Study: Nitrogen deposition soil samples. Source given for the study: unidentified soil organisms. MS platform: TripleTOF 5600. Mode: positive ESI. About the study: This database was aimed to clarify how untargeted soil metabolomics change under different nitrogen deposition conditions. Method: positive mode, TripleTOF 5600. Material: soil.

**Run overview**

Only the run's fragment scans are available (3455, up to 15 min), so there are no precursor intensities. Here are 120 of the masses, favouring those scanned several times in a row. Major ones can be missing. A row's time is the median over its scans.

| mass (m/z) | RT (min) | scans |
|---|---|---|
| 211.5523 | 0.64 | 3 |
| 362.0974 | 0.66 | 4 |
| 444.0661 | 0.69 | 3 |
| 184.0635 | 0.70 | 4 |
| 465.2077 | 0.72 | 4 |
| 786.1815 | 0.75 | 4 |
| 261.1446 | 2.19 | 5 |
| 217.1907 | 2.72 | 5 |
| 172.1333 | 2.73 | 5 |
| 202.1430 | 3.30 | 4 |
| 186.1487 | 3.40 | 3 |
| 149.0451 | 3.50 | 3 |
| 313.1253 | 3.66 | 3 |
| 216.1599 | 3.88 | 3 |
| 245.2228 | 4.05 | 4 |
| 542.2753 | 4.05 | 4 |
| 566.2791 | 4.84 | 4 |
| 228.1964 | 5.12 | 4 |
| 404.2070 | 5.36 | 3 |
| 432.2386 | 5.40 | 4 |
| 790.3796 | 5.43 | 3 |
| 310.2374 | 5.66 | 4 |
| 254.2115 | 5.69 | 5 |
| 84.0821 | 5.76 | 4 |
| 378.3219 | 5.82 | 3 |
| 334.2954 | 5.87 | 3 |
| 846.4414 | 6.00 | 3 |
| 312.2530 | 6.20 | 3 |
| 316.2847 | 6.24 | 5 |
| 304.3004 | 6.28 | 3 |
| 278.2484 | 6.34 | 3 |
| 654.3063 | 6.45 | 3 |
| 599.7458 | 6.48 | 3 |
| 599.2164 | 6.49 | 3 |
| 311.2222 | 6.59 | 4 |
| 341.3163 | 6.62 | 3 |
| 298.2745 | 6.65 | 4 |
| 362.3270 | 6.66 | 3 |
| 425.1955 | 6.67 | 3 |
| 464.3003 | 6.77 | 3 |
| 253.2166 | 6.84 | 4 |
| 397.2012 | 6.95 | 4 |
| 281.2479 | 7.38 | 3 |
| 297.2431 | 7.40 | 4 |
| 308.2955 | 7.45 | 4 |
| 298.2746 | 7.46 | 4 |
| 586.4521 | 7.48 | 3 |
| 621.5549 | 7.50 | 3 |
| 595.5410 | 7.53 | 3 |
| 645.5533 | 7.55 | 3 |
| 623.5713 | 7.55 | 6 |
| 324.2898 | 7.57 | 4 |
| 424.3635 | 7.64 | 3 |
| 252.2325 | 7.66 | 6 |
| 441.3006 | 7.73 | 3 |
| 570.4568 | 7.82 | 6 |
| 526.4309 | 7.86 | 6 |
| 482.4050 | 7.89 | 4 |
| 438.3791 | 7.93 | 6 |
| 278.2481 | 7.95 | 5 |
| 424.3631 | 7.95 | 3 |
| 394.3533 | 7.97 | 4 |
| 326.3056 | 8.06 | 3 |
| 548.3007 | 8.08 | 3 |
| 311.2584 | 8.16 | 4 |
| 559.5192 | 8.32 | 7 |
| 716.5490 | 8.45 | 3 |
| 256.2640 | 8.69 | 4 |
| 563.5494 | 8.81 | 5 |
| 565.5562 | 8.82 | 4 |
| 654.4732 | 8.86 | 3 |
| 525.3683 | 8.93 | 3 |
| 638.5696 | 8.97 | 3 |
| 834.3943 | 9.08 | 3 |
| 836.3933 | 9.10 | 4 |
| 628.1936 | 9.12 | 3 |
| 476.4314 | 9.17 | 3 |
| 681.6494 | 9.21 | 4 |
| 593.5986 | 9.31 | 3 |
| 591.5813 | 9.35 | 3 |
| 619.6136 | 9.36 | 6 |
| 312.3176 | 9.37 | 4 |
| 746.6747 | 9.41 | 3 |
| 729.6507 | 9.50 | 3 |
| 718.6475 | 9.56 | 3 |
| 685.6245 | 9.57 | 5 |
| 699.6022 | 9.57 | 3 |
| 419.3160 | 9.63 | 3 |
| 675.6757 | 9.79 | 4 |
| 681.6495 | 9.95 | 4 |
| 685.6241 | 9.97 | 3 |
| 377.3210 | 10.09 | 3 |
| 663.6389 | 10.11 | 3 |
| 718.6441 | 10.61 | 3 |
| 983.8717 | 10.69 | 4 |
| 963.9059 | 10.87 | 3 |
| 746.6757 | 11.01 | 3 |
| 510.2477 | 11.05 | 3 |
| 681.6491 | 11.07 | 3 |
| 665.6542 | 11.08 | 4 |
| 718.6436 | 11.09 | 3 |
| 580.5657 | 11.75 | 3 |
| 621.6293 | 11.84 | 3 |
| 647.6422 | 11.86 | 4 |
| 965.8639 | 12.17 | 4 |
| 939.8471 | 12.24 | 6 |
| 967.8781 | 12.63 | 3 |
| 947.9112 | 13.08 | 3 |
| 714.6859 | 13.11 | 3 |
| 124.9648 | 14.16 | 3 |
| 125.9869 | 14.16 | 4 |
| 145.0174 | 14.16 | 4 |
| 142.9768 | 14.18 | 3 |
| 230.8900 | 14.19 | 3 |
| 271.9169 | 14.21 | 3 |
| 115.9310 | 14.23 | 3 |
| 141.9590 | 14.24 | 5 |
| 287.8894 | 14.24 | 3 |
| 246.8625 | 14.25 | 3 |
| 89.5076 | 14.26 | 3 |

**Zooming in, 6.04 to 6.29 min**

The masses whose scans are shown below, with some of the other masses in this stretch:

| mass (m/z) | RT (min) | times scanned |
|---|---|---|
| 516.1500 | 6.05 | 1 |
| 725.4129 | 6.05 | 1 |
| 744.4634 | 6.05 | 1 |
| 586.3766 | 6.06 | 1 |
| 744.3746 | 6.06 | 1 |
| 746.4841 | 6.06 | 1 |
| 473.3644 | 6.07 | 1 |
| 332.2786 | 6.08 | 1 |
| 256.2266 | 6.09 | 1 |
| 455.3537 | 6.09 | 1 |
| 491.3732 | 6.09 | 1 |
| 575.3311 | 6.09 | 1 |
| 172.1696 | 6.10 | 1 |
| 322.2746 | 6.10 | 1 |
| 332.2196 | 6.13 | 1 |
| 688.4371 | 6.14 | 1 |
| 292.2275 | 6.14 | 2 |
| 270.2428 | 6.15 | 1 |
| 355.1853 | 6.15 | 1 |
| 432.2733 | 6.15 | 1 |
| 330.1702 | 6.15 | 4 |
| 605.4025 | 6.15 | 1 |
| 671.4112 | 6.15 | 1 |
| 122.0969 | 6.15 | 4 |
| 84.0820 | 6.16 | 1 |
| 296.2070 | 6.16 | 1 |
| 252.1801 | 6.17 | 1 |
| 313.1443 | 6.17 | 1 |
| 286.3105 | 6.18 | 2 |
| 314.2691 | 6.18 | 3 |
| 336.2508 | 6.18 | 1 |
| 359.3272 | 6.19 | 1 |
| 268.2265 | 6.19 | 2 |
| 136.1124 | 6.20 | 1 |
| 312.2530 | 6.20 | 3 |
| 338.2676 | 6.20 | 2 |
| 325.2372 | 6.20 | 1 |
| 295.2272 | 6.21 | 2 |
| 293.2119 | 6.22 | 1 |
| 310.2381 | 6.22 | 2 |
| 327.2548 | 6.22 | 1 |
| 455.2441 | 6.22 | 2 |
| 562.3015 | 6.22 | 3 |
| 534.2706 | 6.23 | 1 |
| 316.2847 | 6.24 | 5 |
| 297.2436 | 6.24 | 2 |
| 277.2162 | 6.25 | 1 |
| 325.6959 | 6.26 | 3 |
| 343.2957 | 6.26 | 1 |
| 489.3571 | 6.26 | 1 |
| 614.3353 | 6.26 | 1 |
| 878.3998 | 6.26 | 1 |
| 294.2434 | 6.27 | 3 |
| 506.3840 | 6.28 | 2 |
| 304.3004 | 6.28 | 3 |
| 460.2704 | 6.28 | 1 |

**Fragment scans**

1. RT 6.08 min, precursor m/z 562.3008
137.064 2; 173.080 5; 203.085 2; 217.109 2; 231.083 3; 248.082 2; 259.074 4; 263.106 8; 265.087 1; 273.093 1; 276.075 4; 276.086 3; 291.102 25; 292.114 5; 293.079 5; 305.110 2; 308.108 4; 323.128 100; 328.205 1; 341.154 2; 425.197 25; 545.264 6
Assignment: Ion formula probably C30H44NO9+. Some main peaks are unassigned, so the spectrum may be mixed.

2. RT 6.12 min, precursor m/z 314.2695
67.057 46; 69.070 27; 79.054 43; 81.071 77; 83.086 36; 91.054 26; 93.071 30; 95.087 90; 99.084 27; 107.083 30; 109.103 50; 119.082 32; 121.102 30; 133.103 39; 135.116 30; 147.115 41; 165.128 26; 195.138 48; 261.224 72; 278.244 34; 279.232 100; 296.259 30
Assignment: Composition C18H36NO3+; not identified further.
Peak assignments:
- 69.070 C5H9+
- 79.054 C6H7+
- 81.071 C6H9+
- 83.086 C6H11+
- 91.054 C7H7+
- 93.071 C7H9+
- 95.087 C7H11+
- 109.103 C8H13+
- 121.102 C9H13+
- 135.116 C10H15+
- 165.128 C11H17O+
- 279.232 C18H31O2+
- 296.259 C18H34NO2+

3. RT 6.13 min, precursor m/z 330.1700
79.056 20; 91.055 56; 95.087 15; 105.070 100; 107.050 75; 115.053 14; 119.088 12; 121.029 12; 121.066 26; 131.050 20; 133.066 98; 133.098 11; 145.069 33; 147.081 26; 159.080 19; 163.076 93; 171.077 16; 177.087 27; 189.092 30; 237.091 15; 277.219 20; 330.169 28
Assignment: [M+NH4]+ of C19H20O4; a weak lead is c1cc(OCC2CO2)ccc1Cc1ccc(OCC2CO2)cc1 or something close to it. Class: Benzene and substituted derivatives.
Peak assignments:
- 91.055 C7H7+
- 95.087 C7H11+
- 105.070 C8H9+
- 107.050 C7H7O+
- 115.053 C9H7+
- 121.029 C7H5O2+
- 121.066 C8H9O+
- 131.050 C9H7O+
- 133.066 C9H9O+
- 147.081 C10H11O+
- 159.080 C11H11O+
- 163.076 C10H11O2+
- 189.092 C12H13O2+
- 237.091 C16H13O2+
- 330.169 C19H24NO4+ precursor
Candidates for C19H20O4 [M+NH4]+, with the chance of each:
- c1cc(OCC2CO2)ccc1Cc1ccc(OCC2CO2)cc1 0.30
- c1ccc(OCC2CO2)c(Cc2ccccc2OCC2CO2)c1 0.12
- c1ccc(OCC2CO2)c(Cc2ccc(OCC3CO3)cc2)c1 0.07
- not listed 0.51

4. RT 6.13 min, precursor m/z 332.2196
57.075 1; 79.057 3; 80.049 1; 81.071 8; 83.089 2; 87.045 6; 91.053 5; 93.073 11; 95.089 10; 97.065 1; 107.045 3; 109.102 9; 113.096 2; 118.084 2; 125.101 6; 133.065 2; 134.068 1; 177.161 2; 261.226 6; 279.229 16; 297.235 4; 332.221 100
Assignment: Composition C18H31NNaO3+; not identified further. This ion alone may not settle the call.

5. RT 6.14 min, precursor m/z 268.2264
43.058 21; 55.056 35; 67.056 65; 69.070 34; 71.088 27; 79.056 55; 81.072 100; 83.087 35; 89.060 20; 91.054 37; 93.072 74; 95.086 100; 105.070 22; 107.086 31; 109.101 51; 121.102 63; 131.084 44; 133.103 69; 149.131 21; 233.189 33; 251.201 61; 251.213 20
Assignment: Composition C16H30NO2+; not identified further.
Peak assignments:
- 55.056 C4H7+
- 69.070 C5H9+
- 79.056 C6H7+
- 83.087 C6H11+
- 91.054 C7H7+
- 95.086 C7H11+
- 105.070 C8H9+
- 107.086 C8H11+
- 109.101 C8H13+
- 121.102 C9H13+
- 133.103 C10H13+
- 233.189 C16H25O+
- 251.201 C16H27O2+

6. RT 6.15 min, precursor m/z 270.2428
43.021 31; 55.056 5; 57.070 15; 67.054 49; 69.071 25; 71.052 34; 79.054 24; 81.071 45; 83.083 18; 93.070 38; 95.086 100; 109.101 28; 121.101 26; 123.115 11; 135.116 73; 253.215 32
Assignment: Likely formula C16H28O2 ([M+NH4]+, ion C16H32NO2+).
Peak assignments:
- 57.070 C4H9+
- 67.054 C5H7+
- 69.071 C5H9+
- 79.054 C6H7+
- 81.071 C6H9+
- 93.070 C7H9+
- 95.086 C7H11+
- 109.101 C8H13+
- 121.101 C9H13+
- 135.116 C10H15+
- 253.215 C16H29O2+

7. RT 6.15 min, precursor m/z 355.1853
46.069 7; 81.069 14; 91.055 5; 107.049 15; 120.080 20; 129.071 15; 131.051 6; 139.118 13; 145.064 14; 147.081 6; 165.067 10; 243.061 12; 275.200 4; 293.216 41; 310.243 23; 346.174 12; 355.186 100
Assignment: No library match. Formula: undetermined. Fragments with one fitting formula: 129.071 C10H9+, 91.055 C7H7+.

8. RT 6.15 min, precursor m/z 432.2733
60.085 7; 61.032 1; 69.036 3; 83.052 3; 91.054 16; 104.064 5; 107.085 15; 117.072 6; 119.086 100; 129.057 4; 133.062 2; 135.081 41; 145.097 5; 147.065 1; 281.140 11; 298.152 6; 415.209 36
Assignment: Ion formula probably C25H38NO5+. This ion alone may not settle the call.
Peak assignments:
- 91.054 C7H7+
- 107.085 C8H11+
- 119.086 C9H11+
- 135.081 C9H11O+
- 281.140 C15H21O5+

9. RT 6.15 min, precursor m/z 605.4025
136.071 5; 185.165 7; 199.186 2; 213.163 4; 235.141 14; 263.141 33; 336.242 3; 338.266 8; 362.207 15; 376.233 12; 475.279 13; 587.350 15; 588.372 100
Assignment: Likely formula C31H49N5O6 ([M+NH4]+, ion C31H53N6O6+). Class: Carboxylic acids and derivatives.
Peak assignments:
- 185.165 C10H21N2O+
- 213.163 C16H21+
- 235.141 C8H19N4O4+
- 263.141 C14H19N2O3+
- 338.266 C15H36N3O5+
- 475.279 C26H39N2O6+
- 588.372 C31H50N5O6+

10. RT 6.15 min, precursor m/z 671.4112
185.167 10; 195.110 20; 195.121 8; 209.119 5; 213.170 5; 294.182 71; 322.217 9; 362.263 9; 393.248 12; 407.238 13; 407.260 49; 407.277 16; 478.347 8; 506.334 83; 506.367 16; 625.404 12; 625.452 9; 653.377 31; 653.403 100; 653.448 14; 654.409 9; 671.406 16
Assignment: Ion formula probably C35H55N6O7+. This scan alone may not settle the call.
Peak assignments:
- 195.110 C5H15N4O4+
- 209.119 C12H17O3+
- 213.170 C10H21N4O+
- 294.182 C15H24N3O3+
- 322.217 C22H28NO+
- 362.263 C17H36N3O5+
- 625.404 C34H53N6O5+
- 653.403 C35H53N6O6+

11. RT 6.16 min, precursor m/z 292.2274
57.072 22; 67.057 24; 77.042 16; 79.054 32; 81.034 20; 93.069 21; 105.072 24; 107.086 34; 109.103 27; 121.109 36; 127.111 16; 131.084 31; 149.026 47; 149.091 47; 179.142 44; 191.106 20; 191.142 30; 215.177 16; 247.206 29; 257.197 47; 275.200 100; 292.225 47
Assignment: Composition C16H31NNaO2+; not identified further. This ion alone may not settle the call.
Peak assignments:
- 79.054 C6H7+
- 81.034 C5H5O+
- 107.086 C8H11+
- 109.103 C8H13+
- 127.111 C8H15O+
- 191.106 C10H16NaO2+
- 275.200 C16H28NaO2+
- 292.225 C16H31NNaO2+ precursor

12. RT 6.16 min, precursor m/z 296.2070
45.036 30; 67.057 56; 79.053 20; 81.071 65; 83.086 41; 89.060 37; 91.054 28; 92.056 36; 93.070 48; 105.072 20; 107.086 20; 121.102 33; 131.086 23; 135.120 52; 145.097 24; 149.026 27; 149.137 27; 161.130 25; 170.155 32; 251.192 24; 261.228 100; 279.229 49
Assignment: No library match. Formula: undetermined. Fragments with one fitting formula: 170.155 C10H20NO+, 121.102 C9H13+, 107.086 C8H11+, 93.070 C7H9+, 91.054 C7H7+, 89.060 C4H9O2+, 83.086 C6H11+, 81.071 C6H9+.

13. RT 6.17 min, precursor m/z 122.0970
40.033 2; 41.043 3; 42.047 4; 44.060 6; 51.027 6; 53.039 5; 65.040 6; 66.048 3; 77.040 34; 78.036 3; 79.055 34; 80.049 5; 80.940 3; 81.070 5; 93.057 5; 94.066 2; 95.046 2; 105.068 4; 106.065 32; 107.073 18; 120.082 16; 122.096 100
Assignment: Composition C8H12N+; not identified further. Class: Pyridines and derivatives.
Peak assignments:
- 53.039 C4H5+
- 65.040 C5H5+
- 77.040 C6H5+
- 79.055 C6H7+
- 80.049 C5H6N+
- 81.070 C6H9+
- 94.066 C6H8N+
- 106.065 C7H8N+
- 122.096 C8H12N+ precursor

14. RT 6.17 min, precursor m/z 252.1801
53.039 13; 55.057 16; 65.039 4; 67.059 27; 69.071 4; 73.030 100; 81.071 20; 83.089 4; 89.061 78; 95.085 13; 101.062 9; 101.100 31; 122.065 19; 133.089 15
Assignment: Ion formula probably C11H26NO5+.
Peak assignments:
- 53.039 C4H5+
- 73.030 C3H5O2+
- 81.071 C6H9+
- 89.061 C4H9O2+
- 95.085 C7H11+

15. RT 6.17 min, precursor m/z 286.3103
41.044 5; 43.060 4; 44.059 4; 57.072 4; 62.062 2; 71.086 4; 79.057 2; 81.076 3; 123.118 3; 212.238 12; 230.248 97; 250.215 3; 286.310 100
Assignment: Likely formula C18H39NO ([M+H]+, ion C18H40NO+).
Peak assignments:
- 71.086 C5H11+
- 212.238 C14H30N+
- 230.248 C14H32NO+
- 286.310 C18H40NO+ precursor

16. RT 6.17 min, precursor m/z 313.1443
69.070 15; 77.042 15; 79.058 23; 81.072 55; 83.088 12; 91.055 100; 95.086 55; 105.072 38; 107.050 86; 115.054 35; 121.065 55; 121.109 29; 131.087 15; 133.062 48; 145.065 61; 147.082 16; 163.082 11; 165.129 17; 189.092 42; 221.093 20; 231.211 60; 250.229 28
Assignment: Likely formula C19H20O4 ([M+H]+, ion C19H21O4+).
Peak assignments:
- 69.070 C5H9+
- 91.055 C7H7+
- 95.086 C7H11+
- 107.050 C7H7O+
- 115.054 C9H7+
- 121.065 C8H9O+
- 131.087 C10H11+
- 145.065 C10H9O+
- 147.082 C10H11O+
- 165.129 C11H17O+
- 189.092 C12H13O2+

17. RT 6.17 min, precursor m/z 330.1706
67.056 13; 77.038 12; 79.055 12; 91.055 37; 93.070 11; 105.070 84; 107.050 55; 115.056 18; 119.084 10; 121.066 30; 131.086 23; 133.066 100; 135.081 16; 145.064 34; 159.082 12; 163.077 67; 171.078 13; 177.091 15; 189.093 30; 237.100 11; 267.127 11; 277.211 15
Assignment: Level 3: C19H20O4 | [M+NH4]+ | 2,2`-{Methylenebis[(4,1-phenylene)oxymethylene]}bis(oxirane) or isomer | c1cc(OCC2CO2)ccc1Cc1ccc(OCC2CO2)cc1.
Peak assignments:
- 77.038 C6H5+
- 79.055 C6H7+
- 91.055 C7H7+
- 93.070 C7H9+
- 107.050 C7H7O+
- 119.084 C9H11+
- 121.066 C8H9O+
- 133.066 C9H9O+
- 145.064 C10H9O+
- 159.082 C11H11O+
- 163.077 C10H11O2+
- 189.093 C12H13O2+

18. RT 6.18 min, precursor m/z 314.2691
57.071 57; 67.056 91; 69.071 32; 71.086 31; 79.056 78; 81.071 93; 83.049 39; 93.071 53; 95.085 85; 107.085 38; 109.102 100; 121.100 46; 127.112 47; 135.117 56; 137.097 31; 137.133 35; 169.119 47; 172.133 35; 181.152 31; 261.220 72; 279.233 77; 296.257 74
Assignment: Composition C18H36NO3+; not identified further.
Peak assignments:
- 57.071 C4H9+
- 69.071 C5H9+
- 71.086 C5H11+
- 79.056 C6H7+
- 81.071 C6H9+
- 83.049 C5H7O+
- 93.071 C7H9+
- 95.085 C7H11+
- 107.085 C8H11+
- 109.102 C8H13+
- 121.100 C9H13+
- 127.112 C8H15O+
- 135.117 C10H15+
- 137.097 C9H13O+
- 137.133 C10H17+
- 172.133 C9H18NO2+
- 261.220 C18H29O+
- 279.233 C18H31O2+
- 296.257 C18H34NO2+

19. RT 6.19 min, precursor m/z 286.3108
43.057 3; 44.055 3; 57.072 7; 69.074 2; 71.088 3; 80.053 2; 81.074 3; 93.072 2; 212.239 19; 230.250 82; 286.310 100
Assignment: Likely formula C18H39NO ([M+H]+, ion C18H40NO+).
Peak assignments:
- 212.239 C14H30N+
- 230.250 C14H32NO+
- 286.310 C18H40NO+ precursor

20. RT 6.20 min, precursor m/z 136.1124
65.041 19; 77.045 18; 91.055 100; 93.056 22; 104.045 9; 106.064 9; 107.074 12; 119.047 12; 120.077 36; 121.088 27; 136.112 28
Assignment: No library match. Formula: undetermined. Precursor loses C2H7N to 91.055. Fragments with one fitting formula: 91.055 C7H7+.

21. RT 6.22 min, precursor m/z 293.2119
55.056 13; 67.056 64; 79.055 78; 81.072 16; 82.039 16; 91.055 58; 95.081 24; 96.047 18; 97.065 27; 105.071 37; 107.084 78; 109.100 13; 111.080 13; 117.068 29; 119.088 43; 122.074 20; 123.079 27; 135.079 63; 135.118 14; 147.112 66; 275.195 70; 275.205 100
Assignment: The ion at 147.112 would be the monomer if this is a proton-bound dimer. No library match. Formula: undetermined. Fragments with one fitting formula: 135.118 C10H15+, 105.071 C8H9+, 91.055 C7H7+, 79.055 C6H7+.

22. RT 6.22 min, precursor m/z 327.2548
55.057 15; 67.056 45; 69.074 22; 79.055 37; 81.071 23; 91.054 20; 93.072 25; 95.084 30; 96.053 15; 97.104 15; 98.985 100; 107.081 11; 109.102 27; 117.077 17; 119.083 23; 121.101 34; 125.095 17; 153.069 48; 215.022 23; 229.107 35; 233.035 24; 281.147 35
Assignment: Ion formula probably C19H35O4+.

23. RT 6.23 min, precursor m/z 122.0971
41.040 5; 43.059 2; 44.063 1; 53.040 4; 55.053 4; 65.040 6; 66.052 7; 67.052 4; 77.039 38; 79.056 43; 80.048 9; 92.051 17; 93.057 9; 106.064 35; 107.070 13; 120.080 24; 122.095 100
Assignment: Likely formula C8H11N ([M+H]+, ion C8H12N+). Class: Pyridines and derivatives.
Peak assignments:
- 55.053 C4H7+
- 65.040 C5H5+
- 77.039 C6H5+
- 79.056 C6H7+
- 80.048 C5H6N+
- 92.051 C6H6N+
- 122.095 C8H12N+ precursor
Candidates for C8H11N [M+H]+, with the chance of each:
- 2,4,6-Trimethylpyridine, Cc1cc(C)nc(C)c1 0.15
- 2,3,6-trimethylpyridine, Cc1ccc(C)c(C)n1 0.06
- 2,3,5-Trimethylpyridine, Cc1cnc(C)c(C)c1 0.04
- not listed 0.75

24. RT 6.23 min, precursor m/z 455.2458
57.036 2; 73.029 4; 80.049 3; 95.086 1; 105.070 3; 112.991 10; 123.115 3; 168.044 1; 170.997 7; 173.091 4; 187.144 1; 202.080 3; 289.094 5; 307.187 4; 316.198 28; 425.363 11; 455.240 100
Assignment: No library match. Formula: undetermined. Fragments with one fitting formula: 105.070 C8H9+, 73.029 C3H5O2+.

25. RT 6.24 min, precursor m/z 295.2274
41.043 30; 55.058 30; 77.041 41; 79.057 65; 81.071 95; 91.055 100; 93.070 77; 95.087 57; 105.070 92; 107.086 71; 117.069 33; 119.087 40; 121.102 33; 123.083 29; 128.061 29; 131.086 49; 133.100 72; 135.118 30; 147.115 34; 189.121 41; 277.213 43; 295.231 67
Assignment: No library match. Candidate ion formulas, none certain: C18H31O3+, score 0.89. If C18H31O3+: fragment formulas: 135.118 C10H15+, 131.086 C10H11+, 121.102 C9H13+, 117.069 C9H9+, 107.086 C8H11+, 105.070 C8H9+, 95.087 C7H11+, 93.070 C7H9+, 91.055 C7H7+, 81.071 C6H9+.

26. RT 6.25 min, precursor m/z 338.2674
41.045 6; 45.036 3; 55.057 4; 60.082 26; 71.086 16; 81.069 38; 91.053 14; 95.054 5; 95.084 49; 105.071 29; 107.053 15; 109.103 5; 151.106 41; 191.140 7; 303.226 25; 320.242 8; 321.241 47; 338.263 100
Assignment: Ion formula probably C20H36NO3+.

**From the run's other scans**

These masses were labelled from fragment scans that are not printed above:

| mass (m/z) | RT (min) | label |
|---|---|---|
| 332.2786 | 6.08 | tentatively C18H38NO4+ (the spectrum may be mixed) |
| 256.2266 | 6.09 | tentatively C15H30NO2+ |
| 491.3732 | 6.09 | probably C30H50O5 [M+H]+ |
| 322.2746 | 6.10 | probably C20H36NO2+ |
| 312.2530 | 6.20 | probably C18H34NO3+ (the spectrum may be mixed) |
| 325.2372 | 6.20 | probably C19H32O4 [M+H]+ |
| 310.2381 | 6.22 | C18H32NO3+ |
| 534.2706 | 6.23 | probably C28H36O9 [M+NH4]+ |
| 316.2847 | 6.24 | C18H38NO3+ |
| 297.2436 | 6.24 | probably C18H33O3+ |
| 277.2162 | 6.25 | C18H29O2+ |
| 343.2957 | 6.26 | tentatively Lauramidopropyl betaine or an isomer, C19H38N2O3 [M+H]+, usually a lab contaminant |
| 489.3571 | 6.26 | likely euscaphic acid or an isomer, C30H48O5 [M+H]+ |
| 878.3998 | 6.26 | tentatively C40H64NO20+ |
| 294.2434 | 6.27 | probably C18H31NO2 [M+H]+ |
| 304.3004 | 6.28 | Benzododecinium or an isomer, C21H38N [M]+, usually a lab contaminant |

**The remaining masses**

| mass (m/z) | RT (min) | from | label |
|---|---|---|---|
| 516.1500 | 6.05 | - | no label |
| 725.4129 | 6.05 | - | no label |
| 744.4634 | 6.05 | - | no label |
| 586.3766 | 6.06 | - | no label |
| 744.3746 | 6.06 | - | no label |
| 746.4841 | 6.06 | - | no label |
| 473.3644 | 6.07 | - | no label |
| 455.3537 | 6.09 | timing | probably [M+H-2H2O]+ of the molecule that gives 491.3732 (C30H50O5) |
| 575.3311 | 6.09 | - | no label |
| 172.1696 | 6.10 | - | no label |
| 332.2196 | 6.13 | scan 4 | probably C18H31NNaO3+ |
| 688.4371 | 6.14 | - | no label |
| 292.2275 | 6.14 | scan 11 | probably C16H31NNaO2+ |
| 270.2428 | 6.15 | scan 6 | probably C16H28O2 [M+NH4]+ |
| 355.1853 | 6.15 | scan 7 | no label |
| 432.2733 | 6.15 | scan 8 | tentatively C25H38NO5+ |
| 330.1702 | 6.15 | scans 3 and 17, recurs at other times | tentatively c1cc(OCC2CO2)ccc1Cc1ccc(OCC2CO2)cc1 or an isomer, C19H20O4 [M+NH4]+, usually a lab contaminant (perhaps background, or a peak's tail) |
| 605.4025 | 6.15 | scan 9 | probably C31H49N5O6 [M+NH4]+ |
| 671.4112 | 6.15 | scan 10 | tentatively C35H55N6O7+ |
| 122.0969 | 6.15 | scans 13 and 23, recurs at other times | probably C8H11N [M+H]+ (perhaps background, or a peak's tail) |
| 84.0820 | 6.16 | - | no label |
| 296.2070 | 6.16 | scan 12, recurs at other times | no label (perhaps background, or a peak's tail) |
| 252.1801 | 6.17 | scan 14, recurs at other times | tentatively C11H26NO5+ (perhaps background, or a peak's tail) |
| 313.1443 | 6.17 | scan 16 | probably C19H20O4 [M+H]+ |
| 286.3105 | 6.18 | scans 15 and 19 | probably C18H39NO [M+H]+ |
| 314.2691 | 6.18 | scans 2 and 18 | C18H36NO3+ |
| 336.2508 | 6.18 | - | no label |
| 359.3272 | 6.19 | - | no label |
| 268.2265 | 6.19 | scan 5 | C16H30NO2+ |
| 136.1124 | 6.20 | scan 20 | no label |
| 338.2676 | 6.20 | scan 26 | tentatively C20H36NO3+ |
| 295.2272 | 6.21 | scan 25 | no label |
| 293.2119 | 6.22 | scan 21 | no label |
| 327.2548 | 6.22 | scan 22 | tentatively C19H35O4+ |
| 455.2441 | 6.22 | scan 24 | no label |
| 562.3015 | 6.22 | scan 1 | tentatively C30H44NO9+ (the spectrum may be mixed) |
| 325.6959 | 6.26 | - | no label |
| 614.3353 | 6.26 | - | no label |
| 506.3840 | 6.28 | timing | probably [M+NH4]+ of the molecule that gives 489.3571 (likely euscaphic acid or an isomer) |
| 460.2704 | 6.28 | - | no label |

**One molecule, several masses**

- At 6.09 min, 2 masses probably come from one molecule, C30H50O5: 491.3732 [M+H]+ and 455.3537 [M+H-2H2O]+.
- At 6.26 min, 2 masses probably come from one molecule, likely euscaphic acid or an isomer (C30H48O5): 489.3571 [M+H]+ and 506.3840 [M+NH4]+.